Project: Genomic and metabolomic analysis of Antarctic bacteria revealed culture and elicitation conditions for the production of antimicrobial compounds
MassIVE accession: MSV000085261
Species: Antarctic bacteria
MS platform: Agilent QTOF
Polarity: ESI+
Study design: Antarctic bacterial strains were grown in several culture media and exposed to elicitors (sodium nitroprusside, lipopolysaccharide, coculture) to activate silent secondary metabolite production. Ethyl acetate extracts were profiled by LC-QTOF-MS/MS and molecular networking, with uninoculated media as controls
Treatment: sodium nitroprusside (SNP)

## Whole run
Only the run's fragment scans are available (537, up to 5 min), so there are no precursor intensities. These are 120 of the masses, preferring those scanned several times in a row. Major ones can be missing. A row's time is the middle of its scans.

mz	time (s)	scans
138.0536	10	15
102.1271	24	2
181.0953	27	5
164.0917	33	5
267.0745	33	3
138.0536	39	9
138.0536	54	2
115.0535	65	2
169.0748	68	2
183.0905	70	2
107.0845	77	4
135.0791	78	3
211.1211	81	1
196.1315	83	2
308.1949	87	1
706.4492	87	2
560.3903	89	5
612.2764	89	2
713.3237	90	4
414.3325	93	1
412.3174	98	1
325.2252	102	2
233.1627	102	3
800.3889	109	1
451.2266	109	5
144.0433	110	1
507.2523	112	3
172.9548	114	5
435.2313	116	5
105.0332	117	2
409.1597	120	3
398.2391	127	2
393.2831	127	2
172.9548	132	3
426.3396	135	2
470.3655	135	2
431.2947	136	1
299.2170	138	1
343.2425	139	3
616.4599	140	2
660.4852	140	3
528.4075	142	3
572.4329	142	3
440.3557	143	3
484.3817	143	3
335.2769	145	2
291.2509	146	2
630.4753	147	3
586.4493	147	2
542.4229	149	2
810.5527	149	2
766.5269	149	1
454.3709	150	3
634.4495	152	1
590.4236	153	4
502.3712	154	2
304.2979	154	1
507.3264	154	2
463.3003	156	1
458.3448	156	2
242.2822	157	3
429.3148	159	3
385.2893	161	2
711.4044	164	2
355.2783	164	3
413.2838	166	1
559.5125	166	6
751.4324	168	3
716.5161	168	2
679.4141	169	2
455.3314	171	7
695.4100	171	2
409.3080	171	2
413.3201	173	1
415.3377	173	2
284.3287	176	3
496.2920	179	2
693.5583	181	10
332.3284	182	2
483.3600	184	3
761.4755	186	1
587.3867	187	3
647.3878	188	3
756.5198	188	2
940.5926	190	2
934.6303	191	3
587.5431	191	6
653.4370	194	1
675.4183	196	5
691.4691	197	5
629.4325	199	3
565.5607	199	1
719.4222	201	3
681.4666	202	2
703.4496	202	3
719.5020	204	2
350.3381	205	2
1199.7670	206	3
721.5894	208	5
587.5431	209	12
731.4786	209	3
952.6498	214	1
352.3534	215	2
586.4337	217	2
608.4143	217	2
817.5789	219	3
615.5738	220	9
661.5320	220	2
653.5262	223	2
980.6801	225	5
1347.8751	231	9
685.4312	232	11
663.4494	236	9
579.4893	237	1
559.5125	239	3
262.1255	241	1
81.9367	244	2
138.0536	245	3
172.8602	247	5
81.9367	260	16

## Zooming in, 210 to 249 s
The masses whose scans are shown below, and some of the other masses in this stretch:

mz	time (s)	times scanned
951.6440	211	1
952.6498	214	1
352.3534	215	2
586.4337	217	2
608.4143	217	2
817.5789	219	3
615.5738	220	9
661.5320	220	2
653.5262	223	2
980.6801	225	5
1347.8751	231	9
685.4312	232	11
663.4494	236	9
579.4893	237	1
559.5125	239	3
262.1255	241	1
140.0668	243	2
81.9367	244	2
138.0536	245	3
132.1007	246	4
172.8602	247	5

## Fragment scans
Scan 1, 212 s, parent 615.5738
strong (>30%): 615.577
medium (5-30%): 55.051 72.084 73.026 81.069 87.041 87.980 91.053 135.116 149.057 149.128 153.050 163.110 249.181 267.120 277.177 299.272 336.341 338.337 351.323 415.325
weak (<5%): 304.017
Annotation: Unassigned.

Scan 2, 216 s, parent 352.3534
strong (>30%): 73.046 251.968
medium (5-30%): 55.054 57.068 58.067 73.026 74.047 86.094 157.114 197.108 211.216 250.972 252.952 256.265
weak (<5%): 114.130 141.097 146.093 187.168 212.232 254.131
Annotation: Composition C23H46NO+; not identified further. A better scan would help confirm this. Much of the strong signal is not assigned to this ion.

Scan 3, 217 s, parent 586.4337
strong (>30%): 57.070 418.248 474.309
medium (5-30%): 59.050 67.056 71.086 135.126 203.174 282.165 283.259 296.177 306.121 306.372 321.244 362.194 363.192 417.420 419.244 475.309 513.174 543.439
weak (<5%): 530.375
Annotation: Ion C36H61NO3P+, likely [M+H]+ of C36H60NO3P; structure open. Class: Benzene and substituted derivatives. A better scan would help confirm this.
Possible structures for C36H60NO3P [M+H]+ (probability):
  CCCCN(CCCC)P(=O)(Oc1ccc(C(C)(C)C)cc1C(C)(C)C)Oc1ccc(C(C)(C)C)cc1C(C)(C)C (in silico) 0.09
  CC(C)(C)c1cc(C(C)(C)C)c(OP(N)(=O)Oc2c(C(C)(C)C)cc(C(C)(C)C)cc2C(C)(C)C)c(C(C)(C)C)c1 (in silico) 0.03
  none of these 0.88
Fragment ions:
  474.309 C28H45NO3P+
  418.248 C24H37NO3P+
  71.086 C5H11+
  57.070 C4H9+

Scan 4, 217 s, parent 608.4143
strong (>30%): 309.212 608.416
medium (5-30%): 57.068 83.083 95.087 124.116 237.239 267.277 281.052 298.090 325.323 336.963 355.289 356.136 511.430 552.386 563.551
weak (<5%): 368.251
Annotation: Appears at about the same time as scan 3, and the two masses fit one molecule, C36H60NO3P, as [M+H]+ there and [M+Na]+ here. That would make the ion C36H60NNaO3P+.

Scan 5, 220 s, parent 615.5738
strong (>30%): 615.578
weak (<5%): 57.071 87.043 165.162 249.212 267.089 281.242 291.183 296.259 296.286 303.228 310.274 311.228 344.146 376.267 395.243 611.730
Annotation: Low-mass fragments fit 87.043 C4H7O2+, 57.071 C4H9+.

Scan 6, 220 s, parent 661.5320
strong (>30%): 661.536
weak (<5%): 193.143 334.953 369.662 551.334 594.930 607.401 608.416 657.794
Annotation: Tentative composition C39H74NaO6+. A better scan would help confirm this.

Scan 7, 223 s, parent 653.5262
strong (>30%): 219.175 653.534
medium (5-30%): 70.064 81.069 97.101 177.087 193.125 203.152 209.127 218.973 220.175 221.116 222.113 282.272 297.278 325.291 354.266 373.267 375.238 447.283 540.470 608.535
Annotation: Low-mass fragments fit 97.101 C7H13+, 70.064 C4H8N+.

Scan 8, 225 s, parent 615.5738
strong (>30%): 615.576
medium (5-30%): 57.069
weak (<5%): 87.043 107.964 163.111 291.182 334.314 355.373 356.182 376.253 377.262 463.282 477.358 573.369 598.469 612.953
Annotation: Low-mass fragments fit 87.043 C4H7O2+, 57.069 C4H9+.

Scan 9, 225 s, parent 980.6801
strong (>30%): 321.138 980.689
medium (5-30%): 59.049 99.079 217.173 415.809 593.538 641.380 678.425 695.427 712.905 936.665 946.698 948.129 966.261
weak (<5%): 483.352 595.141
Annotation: Mass differences fit H2S to 946.698. Low-mass fragments fit 59.049 C3H7O+.

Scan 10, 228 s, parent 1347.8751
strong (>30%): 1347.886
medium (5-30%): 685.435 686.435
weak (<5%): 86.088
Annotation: Composition C84H126NaO8P2+; not identified further. Another ion of the same compound would help confirm this.

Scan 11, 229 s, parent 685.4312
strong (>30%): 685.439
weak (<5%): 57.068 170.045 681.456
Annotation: [M+Na]+ of C42H63O4P, probably Tris(2,4-di-tert-butylphenyl)phosphate, CC(C)(C)c1ccc(OP(=O)(Oc2ccc(C(C)(C)C)cc2C(C)(C)C)Oc2ccc(C(C)(C)C)cc2C(C)(C)C)c(C(C)(C)C)c1. Another ion of the same compound would help confirm this.
Fragment ions:
  685.439 precursor
  57.068 C4H9+ from *C(C)(C)C

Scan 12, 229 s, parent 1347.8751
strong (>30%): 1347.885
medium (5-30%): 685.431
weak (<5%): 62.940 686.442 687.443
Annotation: Elutes with scan 11, and the two masses fit one molecule, C42H63O4P, as [M+Na]+ there and [2M+Na]+ here. The ion is then C84H126NaO8P2+.

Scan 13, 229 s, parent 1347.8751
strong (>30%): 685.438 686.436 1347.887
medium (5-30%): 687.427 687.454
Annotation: Appears at about the same time as scan 11, and the two masses fit one molecule, C42H63O4P, as [M+Na]+ there and [2M+Na]+ here. The ion is then C84H126NaO8P2+.

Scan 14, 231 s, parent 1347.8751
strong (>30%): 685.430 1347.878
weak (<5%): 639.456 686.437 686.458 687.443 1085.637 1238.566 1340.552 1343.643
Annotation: Appears at about the same time as scan 11, and the two masses fit one molecule, C42H63O4P, as [M+Na]+ there and [2M+Na]+ here. That would make the ion C84H126NaO8P2+.

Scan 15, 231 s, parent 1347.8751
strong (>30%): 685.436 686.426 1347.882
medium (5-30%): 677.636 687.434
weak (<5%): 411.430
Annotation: Comes out with scan 11, and together they fit one molecule, C42H63O4P, as [M+Na]+ there and [2M+Na]+ here. That would make the ion C84H126NaO8P2+.

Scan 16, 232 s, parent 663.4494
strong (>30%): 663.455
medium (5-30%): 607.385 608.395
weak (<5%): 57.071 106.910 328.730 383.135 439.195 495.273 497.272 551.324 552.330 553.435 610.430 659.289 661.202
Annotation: Appears at about the same time as scan 11, and the two masses fit one molecule, C42H63O4P, as [M+Na]+ there and [M+H]+ here. Tentatively Tris(2,4-di-tert-butylphenyl)phosphate, CC(C)(C)c1ccc(OP(=O)(Oc2ccc(C(C)(C)C)cc2C(C)(C)C)Oc2ccc(C(C)(C)C)cc2C(C)(C)C)c(C(C)(C)C)c1 or a related isomer (C42H63O4P, [M+H]+).
Possible structures for C42H63O4P [M+H]+ (probability):
  Tris(2,4-di-tert-butylphenyl)phosphate, CC(C)(C)c1ccc(OP(=O)(Oc2ccc(C(C)(C)C)cc2C(C)(C)C)Oc2ccc(C(C)(C)C)cc2C(C)(C)C)c(C(C)(C)C)c1 0.35
  tris(3,5-ditert-butylphenyl) phosphate, CC(C)(C)c1cc(OP(=O)(Oc2cc(C(C)(C)C)cc(C(C)(C)C)c2)Oc2cc(C(C)(C)C)cc(C(C)(C)C)c2)cc(C(C)(C)C)c1 0.09
  tris(3,4-ditert-butylphenyl) phosphate, CC(C)(C)c1ccc(OP(=O)(Oc2ccc(C(C)(C)C)c(C(C)(C)C)c2)Oc2ccc(C(C)(C)C)c(C(C)(C)C)c2)cc1C(C)(C)C 0.05
  tris(2,5-ditert-butylphenyl) phosphate, CC(C)(C)c1ccc(C(C)(C)C)c(OP(=O)(Oc2cc(C(C)(C)C)ccc2C(C)(C)C)Oc2cc(C(C)(C)C)ccc2C(C)(C)C)c1 0.05
  tris(2,3-ditert-butylphenyl) phosphate, CC(C)(C)c1cccc(OP(=O)(Oc2cccc(C(C)(C)C)c2C(C)(C)C)Oc2cccc(C(C)(C)C)c2C(C)(C)C)c1C(C)(C)C 0.05
  none of these 0.41
Fragment ions:
  663.455 precursor
  607.385 C38H56O4P+ (loss of C4H8)
  551.324 C34H48O4P+
  57.071 C4H9+

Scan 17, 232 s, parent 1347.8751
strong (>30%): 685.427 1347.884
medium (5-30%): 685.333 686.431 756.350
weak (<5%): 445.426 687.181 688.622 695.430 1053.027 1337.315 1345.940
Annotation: Comes out with scan 11, and the two masses fit one molecule, C42H63O4P, as [M+Na]+ there and [2M+Na]+ here. That would make the ion C84H126NaO8P2+.

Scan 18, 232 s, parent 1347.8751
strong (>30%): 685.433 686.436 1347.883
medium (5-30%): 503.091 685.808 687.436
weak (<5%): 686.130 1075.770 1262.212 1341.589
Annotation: Comes out with scan 11, and the two masses fit one molecule, C42H63O4P, as [M+Na]+ there and [2M+Na]+ here. So this ion is probably C84H126NaO8P2+.

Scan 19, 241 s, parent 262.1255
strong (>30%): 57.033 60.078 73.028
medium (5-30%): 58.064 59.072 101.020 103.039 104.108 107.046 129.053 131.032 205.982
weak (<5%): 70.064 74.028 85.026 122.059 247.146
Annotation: Tentative composition C11H20NO6+.
Fragment ions:
  131.032 C5H7O4+
  129.053 C6H9O3+
  104.108 C5H14NO+
  103.039 C4H7O3+
  73.028 C3H5O2+
  70.064 C4H8N+
  58.064 C3H8N+
  57.033 C3H5O+

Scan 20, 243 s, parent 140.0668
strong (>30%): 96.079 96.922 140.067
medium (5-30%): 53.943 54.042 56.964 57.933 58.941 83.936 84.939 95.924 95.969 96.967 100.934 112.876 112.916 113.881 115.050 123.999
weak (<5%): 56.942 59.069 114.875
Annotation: Tentative composition C5H11NNaO2+. A better scan would help confirm this.

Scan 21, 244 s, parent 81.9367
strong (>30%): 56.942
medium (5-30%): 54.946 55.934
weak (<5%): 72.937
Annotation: Reads as inorganic or metal-containing ion.

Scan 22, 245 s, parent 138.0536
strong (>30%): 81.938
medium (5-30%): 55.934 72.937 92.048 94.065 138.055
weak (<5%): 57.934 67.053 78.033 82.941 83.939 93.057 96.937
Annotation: Tentative composition C7H8NO2+. Much of the strong signal is not assigned to this ion.

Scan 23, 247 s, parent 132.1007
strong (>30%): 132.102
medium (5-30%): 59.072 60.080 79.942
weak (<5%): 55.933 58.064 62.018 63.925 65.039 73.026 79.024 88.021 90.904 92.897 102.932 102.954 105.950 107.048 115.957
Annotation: Ion C6H14NO2+, likely [M+H]+ of C6H13NO2; structure open.

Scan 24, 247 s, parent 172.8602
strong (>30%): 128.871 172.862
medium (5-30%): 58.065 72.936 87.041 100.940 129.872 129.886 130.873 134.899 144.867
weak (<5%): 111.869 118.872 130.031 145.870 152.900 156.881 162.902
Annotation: Reads as inorganic or metal-containing ion.

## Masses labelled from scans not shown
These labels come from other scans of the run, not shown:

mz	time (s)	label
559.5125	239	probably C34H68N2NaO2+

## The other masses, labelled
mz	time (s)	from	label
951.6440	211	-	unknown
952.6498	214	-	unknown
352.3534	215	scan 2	probably C23H46NO+ (the spectrum may be mixed)
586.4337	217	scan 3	probably C36H60NO3P [M+H]+
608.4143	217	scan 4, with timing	probably [M+Na]+ of the molecule that gives 586.4337 (C36H60NO3P)
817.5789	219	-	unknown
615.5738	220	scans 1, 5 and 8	unknown
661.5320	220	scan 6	tentatively C39H74NaO6+
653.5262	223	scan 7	unknown
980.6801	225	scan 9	unknown
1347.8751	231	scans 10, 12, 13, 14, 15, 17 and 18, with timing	probably [2M+Na]+ of the molecule that gives 685.4312 (likely Tris(2,4-di-tert-butylphenyl)phosphate), usually a lab contaminant
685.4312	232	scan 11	likely Tris(2,4-di-tert-butylphenyl)phosphate, C42H63O4P [M+Na]+, usually a lab contaminant
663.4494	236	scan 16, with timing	probably [M+H]+ of the molecule that gives 685.4312 (likely Tris(2,4-di-tert-butylphenyl)phosphate), usually a lab contaminant
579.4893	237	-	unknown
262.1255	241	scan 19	tentatively C11H20NO6+
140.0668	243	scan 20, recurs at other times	tentatively C5H11NNaO2+ (perhaps background, or a peak's tail)
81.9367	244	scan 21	probably an inorganic or metal-containing ion
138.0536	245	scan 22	tentatively C7H8NO2+ (the spectrum may be mixed)
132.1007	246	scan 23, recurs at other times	probably C6H13NO2 [M+H]+ (perhaps background, or a peak's tail)
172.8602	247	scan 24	probably an inorganic or metal-containing ion

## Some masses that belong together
- At 217 s, 2 masses probably come from one molecule, C36H60NO3P: 586.4337 [M+H]+ and 608.4143 [M+Na]+.
- At 232 s, 3 masses probably come from one molecule, likely Tris(2,4-di-tert-butylphenyl)phosphate (C42H63O4P), usually a lab contaminant: 685.4312 [M+Na]+, 663.4494 [M+H]+ and 1347.8751 [2M+Na]+.